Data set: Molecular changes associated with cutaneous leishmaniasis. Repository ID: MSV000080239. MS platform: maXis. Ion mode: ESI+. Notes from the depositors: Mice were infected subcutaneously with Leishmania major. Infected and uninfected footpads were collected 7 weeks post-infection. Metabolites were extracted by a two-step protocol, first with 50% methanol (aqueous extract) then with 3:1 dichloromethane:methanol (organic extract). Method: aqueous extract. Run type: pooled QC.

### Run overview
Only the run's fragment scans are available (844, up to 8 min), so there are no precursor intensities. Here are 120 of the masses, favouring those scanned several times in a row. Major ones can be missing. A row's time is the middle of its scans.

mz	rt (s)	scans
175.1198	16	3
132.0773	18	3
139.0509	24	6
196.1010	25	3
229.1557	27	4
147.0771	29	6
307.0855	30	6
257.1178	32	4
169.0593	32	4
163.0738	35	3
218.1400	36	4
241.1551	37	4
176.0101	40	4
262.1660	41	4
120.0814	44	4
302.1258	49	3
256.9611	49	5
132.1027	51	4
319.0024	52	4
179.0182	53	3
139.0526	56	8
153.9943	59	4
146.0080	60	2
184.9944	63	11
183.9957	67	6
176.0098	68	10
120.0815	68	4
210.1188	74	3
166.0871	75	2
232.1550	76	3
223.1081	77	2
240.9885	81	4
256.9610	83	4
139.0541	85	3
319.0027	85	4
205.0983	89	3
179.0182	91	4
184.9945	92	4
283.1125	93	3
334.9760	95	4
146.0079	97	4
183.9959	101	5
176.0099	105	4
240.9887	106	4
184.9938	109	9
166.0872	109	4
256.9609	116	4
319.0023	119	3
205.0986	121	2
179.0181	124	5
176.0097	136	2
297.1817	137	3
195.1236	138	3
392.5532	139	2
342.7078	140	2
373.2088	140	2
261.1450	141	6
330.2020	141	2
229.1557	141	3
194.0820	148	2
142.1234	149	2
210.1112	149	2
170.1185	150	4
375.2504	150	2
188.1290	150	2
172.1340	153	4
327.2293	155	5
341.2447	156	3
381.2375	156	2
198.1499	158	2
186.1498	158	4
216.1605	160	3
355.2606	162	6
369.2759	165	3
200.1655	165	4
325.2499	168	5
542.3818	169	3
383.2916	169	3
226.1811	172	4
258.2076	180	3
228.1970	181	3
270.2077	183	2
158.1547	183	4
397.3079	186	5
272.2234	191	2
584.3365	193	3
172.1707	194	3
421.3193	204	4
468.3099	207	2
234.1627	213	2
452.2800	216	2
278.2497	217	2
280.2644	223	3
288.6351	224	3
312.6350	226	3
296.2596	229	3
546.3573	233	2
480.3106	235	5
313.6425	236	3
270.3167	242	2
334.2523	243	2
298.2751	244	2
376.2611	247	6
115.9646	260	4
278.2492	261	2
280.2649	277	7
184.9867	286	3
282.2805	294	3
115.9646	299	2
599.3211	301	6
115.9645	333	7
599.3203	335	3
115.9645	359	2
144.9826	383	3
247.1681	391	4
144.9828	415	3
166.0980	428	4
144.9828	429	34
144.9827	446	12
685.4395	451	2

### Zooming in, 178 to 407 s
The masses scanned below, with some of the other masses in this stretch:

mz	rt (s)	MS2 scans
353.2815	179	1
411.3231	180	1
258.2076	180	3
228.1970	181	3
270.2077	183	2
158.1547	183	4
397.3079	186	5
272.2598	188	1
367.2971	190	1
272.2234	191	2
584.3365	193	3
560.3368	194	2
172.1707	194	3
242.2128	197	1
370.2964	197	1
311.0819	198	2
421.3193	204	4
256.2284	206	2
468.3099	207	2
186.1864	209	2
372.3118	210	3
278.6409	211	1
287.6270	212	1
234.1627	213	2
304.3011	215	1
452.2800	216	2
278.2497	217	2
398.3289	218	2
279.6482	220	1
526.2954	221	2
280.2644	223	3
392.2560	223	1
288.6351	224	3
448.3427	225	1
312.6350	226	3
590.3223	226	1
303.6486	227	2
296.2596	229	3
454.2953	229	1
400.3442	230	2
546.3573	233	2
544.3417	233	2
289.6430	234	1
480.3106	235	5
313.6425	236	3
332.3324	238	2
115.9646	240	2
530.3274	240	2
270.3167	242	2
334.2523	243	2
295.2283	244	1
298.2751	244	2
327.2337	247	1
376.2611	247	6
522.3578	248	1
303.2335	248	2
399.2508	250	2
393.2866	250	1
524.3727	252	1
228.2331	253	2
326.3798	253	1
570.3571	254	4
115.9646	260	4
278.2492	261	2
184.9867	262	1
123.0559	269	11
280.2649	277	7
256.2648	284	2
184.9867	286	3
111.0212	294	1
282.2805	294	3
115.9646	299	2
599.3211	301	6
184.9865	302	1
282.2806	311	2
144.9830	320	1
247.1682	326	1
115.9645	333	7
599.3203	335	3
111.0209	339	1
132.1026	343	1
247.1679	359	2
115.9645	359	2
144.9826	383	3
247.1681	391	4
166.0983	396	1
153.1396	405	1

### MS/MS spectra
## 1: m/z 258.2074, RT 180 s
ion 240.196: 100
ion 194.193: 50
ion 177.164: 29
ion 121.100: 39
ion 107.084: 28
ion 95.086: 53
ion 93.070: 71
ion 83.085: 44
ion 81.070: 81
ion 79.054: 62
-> Likely formula C14H27NO3 ([M+H]+, ion C14H28NO3+). Estimated probability 0.96.
Fragment ions: 79.054 C6H7+ | 81.070 C6H9+ | 83.085 C6H11+ | 93.070 C7H9+ | 95.086 C7H11+ | 107.084 C8H11+ | 121.100 C9H13+ | 177.164 C13H21+ | 194.193 C13H24N+ (loss of CH2O2 + H2O) | 240.196 C14H26NO2+ (loss of H2O)
Possible structures for C14H27NO3 [M+H]+ (probability): 14-amino-14-oxotetradecanoic acid, NC(=O)CCCCCCCCCCCCC(=O)O (in silico), p=0.15 | something else, p=0.85

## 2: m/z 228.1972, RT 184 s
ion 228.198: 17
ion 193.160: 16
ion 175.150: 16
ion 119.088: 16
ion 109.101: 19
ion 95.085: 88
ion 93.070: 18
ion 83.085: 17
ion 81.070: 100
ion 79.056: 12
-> Composition C13H26NO2+; not identified further. Estimated probability 0.98.
Fragment ions: 79.056 C6H7+ | 81.070 C6H9+ | 83.085 C6H11+ | 93.070 C7H9+ | 95.085 C7H11+ | 109.101 C8H13+ | 175.150 C13H19+ (loss of 2 H2O + NH3) | 193.160 C13H21O+ (loss of H2O + NH3) | 228.198 C13H26NO2+ precursor

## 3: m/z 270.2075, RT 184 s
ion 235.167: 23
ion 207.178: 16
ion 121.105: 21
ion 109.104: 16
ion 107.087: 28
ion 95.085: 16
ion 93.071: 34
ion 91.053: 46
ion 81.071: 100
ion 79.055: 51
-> Composition C15H28NO3+; not identified further. Estimated probability 0.98.
Fragment ions: 79.055 C6H7+ | 81.071 C6H9+ | 91.053 C7H7+ | 93.071 C7H9+ | 95.085 C7H11+ | 107.087 C8H11+ | 235.167 C15H23O2+ (loss of H2O + NH3)

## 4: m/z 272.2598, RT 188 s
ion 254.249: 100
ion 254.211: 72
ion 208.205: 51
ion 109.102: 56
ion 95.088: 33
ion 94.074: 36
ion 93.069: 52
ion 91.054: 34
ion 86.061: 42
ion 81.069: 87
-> Likely formula C16H33NO2 ([M+H]+, ion C16H34NO2+). Estimated probability 0.79.
Fragment ions: 81.069 C6H9+ | 86.061 C4H8NO+ | 91.054 C7H7+ | 93.069 C7H9+ | 109.102 C8H13+ | 208.205 C14H26N+ | 254.249 C16H32NO+ (loss of H2O)

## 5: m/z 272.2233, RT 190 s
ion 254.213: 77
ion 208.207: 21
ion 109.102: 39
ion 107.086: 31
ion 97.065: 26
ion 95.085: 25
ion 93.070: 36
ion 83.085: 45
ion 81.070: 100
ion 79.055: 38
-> Likely formula C15H29NO3 ([M+H]+, ion C15H30NO3+). Estimated probability 0.94. Class: Fatty Acyls.
Fragment ions: 79.055 C6H7+ | 81.070 C6H9+ | 83.085 C6H11+ | 93.070 C7H9+ | 95.085 C7H11+ | 97.065 C6H9O+ | 107.086 C8H11+ | 109.102 C8H13+ | 208.207 C14H26N+ (loss of CH2O2 + H2O) | 254.213 C15H28NO2+ (loss of H2O)
Possible structures for C15H29NO3 [M+H]+ (probability): 15-amino-15-oxopentadecanoic acid, NC(=O)CCCCCCCCCCCCCC(=O)O (in silico), p=0.13 | something else, p=0.87

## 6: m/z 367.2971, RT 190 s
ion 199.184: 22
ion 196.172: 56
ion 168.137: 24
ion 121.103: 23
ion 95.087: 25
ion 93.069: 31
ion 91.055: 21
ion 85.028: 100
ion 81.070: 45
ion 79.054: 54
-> By mass alone: 121.103 C9H13+, 95.087 C7H11+. Ranked ion formulas (unconfirmed): C21H39N2O3+ 0.39. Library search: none.

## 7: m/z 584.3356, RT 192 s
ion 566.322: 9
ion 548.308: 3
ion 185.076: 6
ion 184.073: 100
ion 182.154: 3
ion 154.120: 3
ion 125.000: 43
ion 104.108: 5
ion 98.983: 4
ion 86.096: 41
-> Tentatively the lipid LPC 22:6;O (C30H50NO8P, [M+H]+). Estimated probability 0.57.
Fragment ions: 86.096 C5H12N+ | 98.983 H4O4P+ | 104.108 C5H14NO+ | 125.000 C2H6O4P+ | 184.073 C5H15NO4P+ | 566.322 C30H49NO7P+ (loss of H2O)

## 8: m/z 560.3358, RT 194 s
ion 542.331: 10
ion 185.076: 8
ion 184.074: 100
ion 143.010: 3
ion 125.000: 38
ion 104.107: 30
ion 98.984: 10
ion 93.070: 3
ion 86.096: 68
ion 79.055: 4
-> Likely formula C28H50NO8P ([M+H]+, ion C28H51NO8P+). Estimated probability 0.97. Class: Glycerophospholipids.
Fragment ions: 86.096 C5H12N+ | 98.984 H4O4P+ | 104.107 C5H14NO+ | 125.000 C2H6O4P+

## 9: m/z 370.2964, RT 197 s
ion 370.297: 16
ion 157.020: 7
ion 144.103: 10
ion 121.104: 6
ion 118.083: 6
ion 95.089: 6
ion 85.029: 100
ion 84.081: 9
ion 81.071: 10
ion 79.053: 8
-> Composition C21H40NO4+; not identified further. Estimated probability 0.98.
Fragment ions: 79.053 C6H7+ | 81.071 C6H9+ | 84.081 C5H10N+ | 85.029 C4H5O2+ | 144.103 C7H14NO2+ | 370.297 C21H40NO4+ precursor

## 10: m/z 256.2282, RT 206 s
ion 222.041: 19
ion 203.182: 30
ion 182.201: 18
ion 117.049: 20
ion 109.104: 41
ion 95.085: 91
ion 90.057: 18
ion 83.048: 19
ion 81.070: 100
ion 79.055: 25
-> Ion formula probably C15H30NO2+. Some main peaks are unassigned, so the spectrum may be mixed.

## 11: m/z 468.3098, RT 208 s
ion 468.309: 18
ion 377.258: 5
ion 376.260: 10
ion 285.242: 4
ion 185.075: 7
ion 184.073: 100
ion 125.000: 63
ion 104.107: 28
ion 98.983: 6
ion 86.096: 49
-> Level 3: LPC 14:0 | C22H46NO7P | [M+H]+.
Fragment ions: 86.096 C5H12N+ | 98.983 H4O4P+ | 104.107 C5H14NO+ | 125.000 C2H6O4P+ | 184.073 C5H15NO4P+ | 285.242 C17H33O3+ | 376.260 C19H39NO4P+ (loss of C3H8O3) | 468.309 C22H47NO7P+ precursor

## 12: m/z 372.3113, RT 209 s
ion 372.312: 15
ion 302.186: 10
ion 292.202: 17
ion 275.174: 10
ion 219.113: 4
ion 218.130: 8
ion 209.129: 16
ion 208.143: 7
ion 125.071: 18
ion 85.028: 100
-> Composition C21H42NO4+; not identified further. Estimated probability 0.91. Class: Fatty Acyls.
Fragment ions: 85.028 C4H5O2+ | 372.312 C21H42NO4+ precursor

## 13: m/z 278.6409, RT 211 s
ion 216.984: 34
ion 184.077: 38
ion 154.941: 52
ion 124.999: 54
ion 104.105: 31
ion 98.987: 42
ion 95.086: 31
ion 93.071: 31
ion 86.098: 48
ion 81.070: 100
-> No formula scored well. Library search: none.

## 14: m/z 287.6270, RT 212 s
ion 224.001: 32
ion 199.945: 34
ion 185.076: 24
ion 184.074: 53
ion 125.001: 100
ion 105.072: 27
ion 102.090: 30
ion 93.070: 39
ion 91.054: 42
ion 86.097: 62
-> By mass alone: 86.097 C5H12N+. No formula scored well. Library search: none.

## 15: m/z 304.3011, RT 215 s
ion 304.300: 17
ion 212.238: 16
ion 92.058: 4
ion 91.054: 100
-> [M]+ of C21H38N: Benzododecinium, CCCCCCCCCCCC[N+](C)(C)Cc1ccccc1, or an isomer much like it. Estimated probability 0.97. Class: Benzene and substituted derivatives.
Fragment ions: 91.054 C7H7+ | 212.238 C14H30N+ (loss of C7H8) | 304.300 C21H38N+ precursor

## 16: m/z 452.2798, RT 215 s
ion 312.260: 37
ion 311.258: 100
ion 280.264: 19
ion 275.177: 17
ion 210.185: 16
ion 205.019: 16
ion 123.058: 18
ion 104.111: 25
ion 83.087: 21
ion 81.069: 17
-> LPE 16:1, C21H42NO7P, [M+H]+; lysophosphatidylethanolamine by its class-specific fragments.
Fragment ions: 81.069 C6H9+ | 83.087 C6H11+ | 210.185 C13H24NO+ | 275.177 C14H28O3P+ | 280.264 C18H34NO+ | 311.258 C19H35O3+

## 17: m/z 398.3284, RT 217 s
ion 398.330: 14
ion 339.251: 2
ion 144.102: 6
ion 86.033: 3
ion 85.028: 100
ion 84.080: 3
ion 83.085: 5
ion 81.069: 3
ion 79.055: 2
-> Level 3: CAR 16:1 | C23H43NO4 | [M+H]+.
Fragment ions: 83.085 C6H11+ | 85.028 C4H5O2+ | 144.102 C7H14NO2+ | 398.330 C23H44NO4+ precursor

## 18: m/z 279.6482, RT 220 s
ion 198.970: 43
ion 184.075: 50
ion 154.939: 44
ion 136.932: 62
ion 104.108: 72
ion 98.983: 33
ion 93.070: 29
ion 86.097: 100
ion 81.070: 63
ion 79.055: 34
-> By mass alone: 79.055 C6H7+. No formula scored well. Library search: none.

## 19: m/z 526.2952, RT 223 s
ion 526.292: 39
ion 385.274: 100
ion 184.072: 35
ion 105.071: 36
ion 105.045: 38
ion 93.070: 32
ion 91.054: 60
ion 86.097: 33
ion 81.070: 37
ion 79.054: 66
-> Composition C27H45NO7P+; not identified further. Estimated probability 0.99. Class: Glycerophospholipids.
Fragment ions: 79.054 C6H7+ | 81.070 C6H9+ | 86.097 C5H12N+ | 91.054 C7H7+ | 93.070 C7H9+ | 105.071 C8H9+ | 184.072 C5H15NO4P+ | 385.274 C25H37O3+ | 526.292 C27H45NO7P+ precursor

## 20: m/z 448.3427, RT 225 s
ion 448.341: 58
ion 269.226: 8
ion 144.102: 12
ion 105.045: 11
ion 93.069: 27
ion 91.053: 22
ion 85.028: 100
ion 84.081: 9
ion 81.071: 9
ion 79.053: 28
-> Composition C27H46NO4+; not identified further. Estimated probability 0.97. Class: Fatty Acyls.
Fragment ions: 79.053 C6H7+ | 81.071 C6H9+ | 84.081 C5H10N+ | 85.028 C4H5O2+ | 91.053 C7H7+ | 93.069 C7H9+ | 144.102 C7H14NO2+ | 269.226 C20H29+ | 448.341 C27H46NO4+ precursor

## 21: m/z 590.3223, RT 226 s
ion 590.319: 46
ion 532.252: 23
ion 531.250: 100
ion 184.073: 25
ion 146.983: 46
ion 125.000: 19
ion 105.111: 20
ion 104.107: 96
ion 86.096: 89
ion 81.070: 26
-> Tentatively the lipid LPC 22:6 (C30H50NO7P, [M+Na]+). Estimated probability 0.66.
Fragment ions: 81.070 C6H9+ | 86.096 C5H12N+ | 104.107 C5H14NO+ | 531.250 C27H41NaO7P+ (loss of C3H9N) | 590.319 C30H50NNaO7P+ precursor

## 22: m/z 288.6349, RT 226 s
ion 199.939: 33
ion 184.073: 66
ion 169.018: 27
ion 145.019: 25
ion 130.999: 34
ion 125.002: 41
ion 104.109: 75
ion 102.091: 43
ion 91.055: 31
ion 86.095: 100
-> By mass alone: 86.095 C5H12N+. No formula scored well. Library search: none.

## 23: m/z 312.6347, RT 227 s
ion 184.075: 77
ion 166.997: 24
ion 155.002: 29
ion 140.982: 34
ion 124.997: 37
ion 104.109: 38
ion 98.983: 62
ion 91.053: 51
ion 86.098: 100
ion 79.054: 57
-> By mass alone: 104.109 C5H14NO+, 86.098 C5H12N+. Commonly read as 104.109 (choline), though other structures fit. No formula scored well. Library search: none.

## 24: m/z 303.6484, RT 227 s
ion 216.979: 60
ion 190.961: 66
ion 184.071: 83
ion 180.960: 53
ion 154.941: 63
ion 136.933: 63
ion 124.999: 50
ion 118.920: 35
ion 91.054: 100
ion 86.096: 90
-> By mass alone: 86.096 C5H12N+. No formula scored well. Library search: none.

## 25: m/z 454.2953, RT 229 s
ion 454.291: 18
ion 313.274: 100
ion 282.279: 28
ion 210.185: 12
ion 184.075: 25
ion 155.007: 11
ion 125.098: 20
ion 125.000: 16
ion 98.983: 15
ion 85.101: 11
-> Ion formula probably C21H45NO7P+. Estimated probability 0.55. Class: Glycerophospholipids.
Fragment ions: 85.101 C6H13+ | 98.983 H4O4P+ | 125.000 C2H6O4P+ | 210.185 C13H24NO+ | 282.279 C18H36NO+ | 313.274 C19H37O3+ | 454.291 C21H45NO7P+ precursor

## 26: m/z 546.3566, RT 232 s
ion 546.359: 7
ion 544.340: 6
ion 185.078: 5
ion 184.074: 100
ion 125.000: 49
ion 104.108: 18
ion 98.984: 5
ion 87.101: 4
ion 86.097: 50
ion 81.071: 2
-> lysophosphatidylcholine; LPC 20:3; C28H52NO7P; [M+H]+.
Fragment ions: 86.097 C5H12N+ | 98.984 H4O4P+ | 104.108 C5H14NO+ | 125.000 C2H6O4P+ | 546.359 C28H53NO7P+ precursor

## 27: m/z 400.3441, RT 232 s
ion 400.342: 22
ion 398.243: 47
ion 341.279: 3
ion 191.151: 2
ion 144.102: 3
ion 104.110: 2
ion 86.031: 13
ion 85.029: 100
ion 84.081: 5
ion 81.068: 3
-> Composition C23H46NO4+; not identified further. Estimated probability 0.96. Class: Fatty Acyls.
Fragment ions: 84.081 C5H10N+ | 85.029 C4H5O2+ | 400.342 C23H46NO4+ precursor

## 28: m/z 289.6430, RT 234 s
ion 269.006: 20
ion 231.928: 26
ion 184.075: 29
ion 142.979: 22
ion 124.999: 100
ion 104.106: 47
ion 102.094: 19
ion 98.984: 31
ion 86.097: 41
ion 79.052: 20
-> By mass alone: 86.097 C5H12N+. No formula scored well. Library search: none.

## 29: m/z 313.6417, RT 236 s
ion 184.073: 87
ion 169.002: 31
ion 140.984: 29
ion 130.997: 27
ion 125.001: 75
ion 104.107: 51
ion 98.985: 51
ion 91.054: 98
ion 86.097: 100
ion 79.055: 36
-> By mass alone: 104.107 C5H14NO+, 86.097 C5H12N+, 79.055 C6H7+. Commonly read as 104.107 (choline), though other structures fit. No formula scored well. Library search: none.

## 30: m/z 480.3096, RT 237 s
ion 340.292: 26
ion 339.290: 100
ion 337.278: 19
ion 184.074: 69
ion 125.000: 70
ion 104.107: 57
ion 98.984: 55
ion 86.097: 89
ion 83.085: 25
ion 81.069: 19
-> Composition C23H47NO7P+; not identified further. Estimated probability 0.94. Class: Glycerophospholipids.
Fragment ions: 81.069 C6H9+ | 83.085 C6H11+ | 86.097 C5H12N+ | 98.984 H4O4P+ | 104.107 C5H14NO+ | 125.000 C2H6O4P+ | 337.278 C21H37O3+ | 339.290 C21H39O3+

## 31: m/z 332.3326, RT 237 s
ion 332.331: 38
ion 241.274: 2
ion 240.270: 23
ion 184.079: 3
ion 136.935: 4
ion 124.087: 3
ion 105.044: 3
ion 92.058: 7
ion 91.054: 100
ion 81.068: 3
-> Tentatively Benzyl-dimethyl-tetradecylammonium, CCCCCCCCCCCCCC[N+](C)(C)Cc1ccccc1 or a related isomer (C23H42N, [M]+). Estimated probability 0.53. Class: Benzene and substituted derivatives. This scan alone may not settle the call.
Fragment ions: 91.054 C7H7+ | 240.270 C16H34N+ (loss of C7H8) | 332.331 C23H42N+ precursor

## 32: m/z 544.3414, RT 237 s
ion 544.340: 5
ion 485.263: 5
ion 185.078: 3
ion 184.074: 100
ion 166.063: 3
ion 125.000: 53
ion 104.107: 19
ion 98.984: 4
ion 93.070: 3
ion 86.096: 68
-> Ion formula probably C26H52NNaO7P+. Estimated probability 0.81. Class: Glycerophospholipids.
Fragment ions: 86.096 C5H12N+ | 104.107 C5H14NO+ | 485.263 C23H43NaO7P+ (loss of C3H9N) | 544.340 C26H52NNaO7P+ precursor

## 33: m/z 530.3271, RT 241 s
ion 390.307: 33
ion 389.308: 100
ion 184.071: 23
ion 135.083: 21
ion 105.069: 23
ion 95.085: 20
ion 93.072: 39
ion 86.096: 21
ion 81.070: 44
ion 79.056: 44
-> Composition C27H49NO7P+; not identified further. This scan alone may not settle the call. Estimated probability 0.95.
Fragment ions: 81.070 C6H9+ | 86.096 C5H12N+ | 93.072 C7H9+ | 95.085 C7H11+ | 105.069 C8H9+ | 389.308 C25H41O3+

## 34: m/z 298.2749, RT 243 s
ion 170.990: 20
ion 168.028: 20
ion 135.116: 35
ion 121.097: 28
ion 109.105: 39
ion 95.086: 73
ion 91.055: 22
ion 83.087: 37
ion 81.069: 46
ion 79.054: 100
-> Composition C18H36NO2+; not identified further. Some main peaks are unassigned, so the spectrum may be mixed.

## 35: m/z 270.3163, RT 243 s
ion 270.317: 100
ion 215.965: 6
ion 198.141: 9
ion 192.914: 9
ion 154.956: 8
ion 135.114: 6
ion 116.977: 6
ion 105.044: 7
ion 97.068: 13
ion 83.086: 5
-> Ion formula probably C18H40N+. This scan alone may not settle the call.

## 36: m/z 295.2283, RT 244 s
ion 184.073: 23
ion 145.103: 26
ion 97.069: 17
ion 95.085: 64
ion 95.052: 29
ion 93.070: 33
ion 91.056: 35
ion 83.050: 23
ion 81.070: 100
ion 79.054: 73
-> Ion formula probably C18H31O3+. Estimated probability 0.86.
Fragment ions: 79.054 C6H7+ | 81.070 C6H9+ | 83.050 C5H7O+ | 93.070 C7H9+ | 95.085 C7H11+ | 145.103 C11H13+

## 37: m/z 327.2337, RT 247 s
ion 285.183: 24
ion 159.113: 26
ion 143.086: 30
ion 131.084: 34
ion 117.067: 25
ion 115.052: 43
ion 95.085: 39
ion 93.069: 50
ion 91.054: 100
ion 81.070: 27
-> Ion formula probably C22H31O2+. Estimated probability 0.64.
Fragment ions: 81.070 C6H9+ | 91.054 C7H7+ | 93.069 C7H9+ | 95.085 C7H11+ | 115.052 C9H7+ | 131.084 C10H11+ | 143.086 C11H11+ | 285.183 C19H25O2+ (loss of C3H6)
Possible structures for C22H30O2 [M+H]+ (probability): 3b-Hydroxydesogestrel, C#CC1(O)CCC2C3CCC4=CC(O)CCC4C3C(=C)CC21CC, p=0.15 | something else, p=0.85

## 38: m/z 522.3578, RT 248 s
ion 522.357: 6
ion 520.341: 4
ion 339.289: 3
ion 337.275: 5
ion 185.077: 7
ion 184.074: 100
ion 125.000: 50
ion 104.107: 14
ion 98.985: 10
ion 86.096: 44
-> Level 3: LPC 18:1 | C26H52NO7P | [M+H]+.
Fragment ions: 86.096 C5H12N+ | 98.985 H4O4P+ | 104.107 C5H14NO+ | 125.000 C2H6O4P+ | 337.275 C21H37O3+ | 522.357 C26H53NO7P+ precursor

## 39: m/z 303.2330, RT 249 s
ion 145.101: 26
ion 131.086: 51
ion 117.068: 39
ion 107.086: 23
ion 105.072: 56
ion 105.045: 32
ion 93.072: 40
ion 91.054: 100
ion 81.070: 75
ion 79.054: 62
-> Precursor ion composition C20H31O2+; no structure assigned.
Fragment ions: 79.054 C6H7+ | 81.070 C6H9+ | 91.054 C7H7+ | 105.072 C8H9+ | 107.086 C8H11+ | 117.068 C9H9+ | 131.086 C10H11+ | 145.101 C11H13+

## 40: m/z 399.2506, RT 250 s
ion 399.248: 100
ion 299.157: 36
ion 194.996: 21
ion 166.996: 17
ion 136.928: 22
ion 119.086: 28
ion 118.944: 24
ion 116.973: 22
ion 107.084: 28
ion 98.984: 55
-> [M+H]+ of C18H39O7P; best candidate, uncertain: Tri(butoxyethyl)phosphate, CCCCOCCOP(=O)(OCCOCCCC)OCCOCCCC.

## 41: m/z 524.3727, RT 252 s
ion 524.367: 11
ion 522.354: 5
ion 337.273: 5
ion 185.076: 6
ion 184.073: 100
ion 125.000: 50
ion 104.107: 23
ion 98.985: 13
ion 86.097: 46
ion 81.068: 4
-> [M+H]+ of LPC 18:0, C26H54NO7P (rule-based lipid annotation).
Fragment ions: 86.097 C5H12N+ | 98.985 H4O4P+ | 104.107 C5H14NO+ | 125.000 C2H6O4P+ | 184.073 C5H15NO4P+ | 524.367 C26H55NO7P+ precursor

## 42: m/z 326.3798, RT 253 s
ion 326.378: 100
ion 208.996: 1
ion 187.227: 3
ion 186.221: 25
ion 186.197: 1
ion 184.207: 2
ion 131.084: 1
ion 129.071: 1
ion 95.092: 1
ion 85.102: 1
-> [M]+ of C22H48N: Didecyl-dimethylammonium, CCCCCCCCCC[N+](C)(C)CCCCCCCCCC, or an isomer much like it. Estimated probability 0.94. Class: Organonitrogen compounds.
Fragment ions: 85.102 C6H13+ | 184.207 C12H26N+ | 186.221 C12H28N+ | 326.378 C22H48N+ precursor

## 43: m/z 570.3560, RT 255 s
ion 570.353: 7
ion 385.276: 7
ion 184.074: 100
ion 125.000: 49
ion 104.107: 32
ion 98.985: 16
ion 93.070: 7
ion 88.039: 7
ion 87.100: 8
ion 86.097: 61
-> Fragments are those of a lysophosphatidylcholine. Mass fits LPC 22:5, C30H52NO7P, as [M+H]+.
Fragment ions: 86.097 C5H12N+ | 88.039 C3H6NO2+ | 93.070 C7H9+ | 98.985 H4O4P+ | 104.107 C5H14NO+ | 125.000 C2H6O4P+ | 570.353 C30H53NO7P+ precursor

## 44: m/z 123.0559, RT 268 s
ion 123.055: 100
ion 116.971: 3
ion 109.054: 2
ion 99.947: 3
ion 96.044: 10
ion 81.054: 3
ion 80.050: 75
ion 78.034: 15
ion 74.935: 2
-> [M+H]+ of C6H6N2O, probably Nicotinamide, NC(=O)c1cccnc1. Estimated probability 0.89. Class: Pyridines and derivatives.
Fragment ions: 78.034 C5H4N+ (loss of CH3NO) | 80.050 C5H6N+ (loss of HNCO) | 96.044 C5H6NO+ (loss of HCN) | 123.055 C6H7N2O+ precursor
Possible structures for C6H6N2O [M+H]+ (probability): Nicotinamide, NC(=O)c1cccnc1, p=0.89 | something else, p=0.11

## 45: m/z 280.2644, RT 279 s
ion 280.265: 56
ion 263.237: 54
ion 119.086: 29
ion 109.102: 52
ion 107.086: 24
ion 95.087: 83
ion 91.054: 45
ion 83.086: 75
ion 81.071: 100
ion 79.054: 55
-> Composition C18H34NO+; not identified further. Estimated probability 0.99.
Fragment ions: 79.054 C6H7+ | 81.071 C6H9+ | 83.086 C6H11+ | 91.054 C7H7+ | 95.087 C7H11+ | 107.086 C8H11+ | 109.102 C8H13+ | 119.086 C9H11+ | 263.237 C18H31O+ (loss of NH3) | 280.265 C18H34NO+ precursor

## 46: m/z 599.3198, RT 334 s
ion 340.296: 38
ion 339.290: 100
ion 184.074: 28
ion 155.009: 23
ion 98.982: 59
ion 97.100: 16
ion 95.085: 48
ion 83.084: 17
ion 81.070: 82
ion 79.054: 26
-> Likely formula C27H51O12P ([M+H]+, ion C27H52O12P+). Estimated probability 0.94. Class: Glycerophospholipids.
Fragment ions: 79.054 C6H7+ | 81.070 C6H9+ | 83.084 C6H11+ | 95.085 C7H11+ | 97.100 C7H13+ | 155.009 C3H8O5P+ | 339.290 C21H39O3+

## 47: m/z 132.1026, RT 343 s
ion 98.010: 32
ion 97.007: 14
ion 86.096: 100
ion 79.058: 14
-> Likely formula C6H13NO2 ([M+H]+, ion C6H14NO2+). Estimated probability 0.96. Class: Carboxylic acids and derivatives.
Fragment ions: 86.096 C5H12N+ (loss of CH2O2)
Possible structures for C6H13NO2 [M+H]+ (probability): Leucine, CC(C)CC(N)C(=O)O, p=0.34 | Isoleucine, CCC(C)C(N)C(=O)O, p=0.05 | something else, p=0.61

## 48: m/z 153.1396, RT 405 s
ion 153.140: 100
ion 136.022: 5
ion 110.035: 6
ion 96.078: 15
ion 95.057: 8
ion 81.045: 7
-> Ion formula probably C9H17N2+.

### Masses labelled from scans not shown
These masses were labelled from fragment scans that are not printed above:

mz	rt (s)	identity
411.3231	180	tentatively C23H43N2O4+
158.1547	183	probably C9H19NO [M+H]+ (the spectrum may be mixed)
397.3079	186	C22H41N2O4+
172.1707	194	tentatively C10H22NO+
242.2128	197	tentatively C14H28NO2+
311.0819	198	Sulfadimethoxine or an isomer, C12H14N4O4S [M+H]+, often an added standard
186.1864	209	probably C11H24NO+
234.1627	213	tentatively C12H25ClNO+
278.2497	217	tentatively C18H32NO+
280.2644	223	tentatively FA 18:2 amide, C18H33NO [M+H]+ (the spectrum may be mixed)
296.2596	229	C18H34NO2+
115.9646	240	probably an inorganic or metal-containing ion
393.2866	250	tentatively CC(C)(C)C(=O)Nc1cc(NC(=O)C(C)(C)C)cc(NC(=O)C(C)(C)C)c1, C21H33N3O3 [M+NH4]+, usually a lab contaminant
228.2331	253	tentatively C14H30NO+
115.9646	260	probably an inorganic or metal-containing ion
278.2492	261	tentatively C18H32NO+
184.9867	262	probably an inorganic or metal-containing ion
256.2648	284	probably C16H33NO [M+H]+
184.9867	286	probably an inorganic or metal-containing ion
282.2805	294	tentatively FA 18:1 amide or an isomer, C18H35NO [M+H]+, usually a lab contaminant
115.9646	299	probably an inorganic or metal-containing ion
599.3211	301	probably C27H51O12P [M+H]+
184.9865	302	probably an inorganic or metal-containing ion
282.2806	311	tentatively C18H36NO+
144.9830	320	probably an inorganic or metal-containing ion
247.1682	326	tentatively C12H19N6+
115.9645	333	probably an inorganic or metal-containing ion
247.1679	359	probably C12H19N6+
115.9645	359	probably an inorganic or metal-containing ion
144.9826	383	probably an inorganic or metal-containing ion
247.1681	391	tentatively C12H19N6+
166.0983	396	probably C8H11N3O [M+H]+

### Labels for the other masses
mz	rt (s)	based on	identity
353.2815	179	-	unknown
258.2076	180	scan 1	probably C14H27NO3 [M+H]+
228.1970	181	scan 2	C13H26NO2+
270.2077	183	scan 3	C15H28NO3+
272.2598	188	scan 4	probably C16H33NO2 [M+H]+
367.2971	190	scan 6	unknown
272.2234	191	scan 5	probably C15H29NO3 [M+H]+
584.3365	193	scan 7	tentatively LPC 22:6;O, C30H50NO8P [M+H]+
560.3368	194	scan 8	probably C28H50NO8P [M+H]+
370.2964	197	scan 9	C21H40NO4+
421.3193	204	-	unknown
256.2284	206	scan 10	tentatively C15H30NO2+ (the spectrum may be mixed)
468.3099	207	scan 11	LPC 14:0, C22H46NO7P [M+H]+
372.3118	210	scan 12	C21H42NO4+
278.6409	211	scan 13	unknown
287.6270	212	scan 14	unknown
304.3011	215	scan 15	Benzododecinium or an isomer, C21H38N [M]+, usually a lab contaminant
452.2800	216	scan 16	LPE 16:1, C21H42NO7P [M+H]+
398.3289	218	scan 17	CAR 16:1, C23H43NO4 [M+H]+
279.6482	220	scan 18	unknown
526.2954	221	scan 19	C27H45NO7P+
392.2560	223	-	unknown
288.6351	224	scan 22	unknown
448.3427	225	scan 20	C27H46NO4+
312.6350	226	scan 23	unknown
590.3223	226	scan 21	tentatively LPC 22:6, C30H50NO7P [M+Na]+
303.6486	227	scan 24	unknown
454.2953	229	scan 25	tentatively C21H45NO7P+
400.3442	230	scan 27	C23H46NO4+
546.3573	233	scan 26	LPC 20:3, C28H52NO7P [M+H]+
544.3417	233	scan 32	tentatively C26H52NNaO7P+
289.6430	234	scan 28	unknown
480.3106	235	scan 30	C23H47NO7P+
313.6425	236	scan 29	unknown
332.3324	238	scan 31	tentatively Benzyl-dimethyl-tetradecylammonium or an isomer, C23H42N [M]+, usually a lab contaminant
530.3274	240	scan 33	probably C27H49NO7P+
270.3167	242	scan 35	tentatively C18H40N+
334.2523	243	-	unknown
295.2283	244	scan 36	tentatively C18H31O3+
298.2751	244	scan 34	probably C18H36NO2+ (the spectrum may be mixed)
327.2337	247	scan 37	tentatively C22H31O2+
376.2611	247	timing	probably [M+H]+ of the molecule that gives 393.2866 (C21H33N3O3), usually a lab contaminant
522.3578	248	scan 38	LPC 18:1, C26H52NO7P [M+H]+
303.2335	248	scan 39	C20H31O2+
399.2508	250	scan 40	tentatively Tri(butoxyethyl)phosphate, C18H39O7P [M+H]+, usually a lab contaminant
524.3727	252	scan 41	LPC 18:0, C26H54NO7P [M+H]+
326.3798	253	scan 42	Didecyl-dimethylammonium or an isomer, C22H48N [M]+, usually a lab contaminant
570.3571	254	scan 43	LPC 22:5, C30H52NO7P [M+H]+
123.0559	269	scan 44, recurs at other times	likely Nicotinamide, C6H6N2O [M+H]+ (perhaps background, or a peak's tail)
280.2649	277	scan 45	C18H34NO+
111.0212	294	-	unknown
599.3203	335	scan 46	probably C27H51O12P [M+H]+
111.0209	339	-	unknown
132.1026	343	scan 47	probably C6H13NO2 [M+H]+
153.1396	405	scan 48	tentatively C9H17N2+

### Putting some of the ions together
- At 250 s, 2 masses probably come from one molecule, tentatively CC(C)(C)C(=O)Nc1cc(NC(=O)C(C)(C)C)cc(NC(=O)C(C)(C)C)c1 (C21H33N3O3), usually a lab contaminant: 393.2866 [M+NH4]+ and 376.2611 [M+H]+.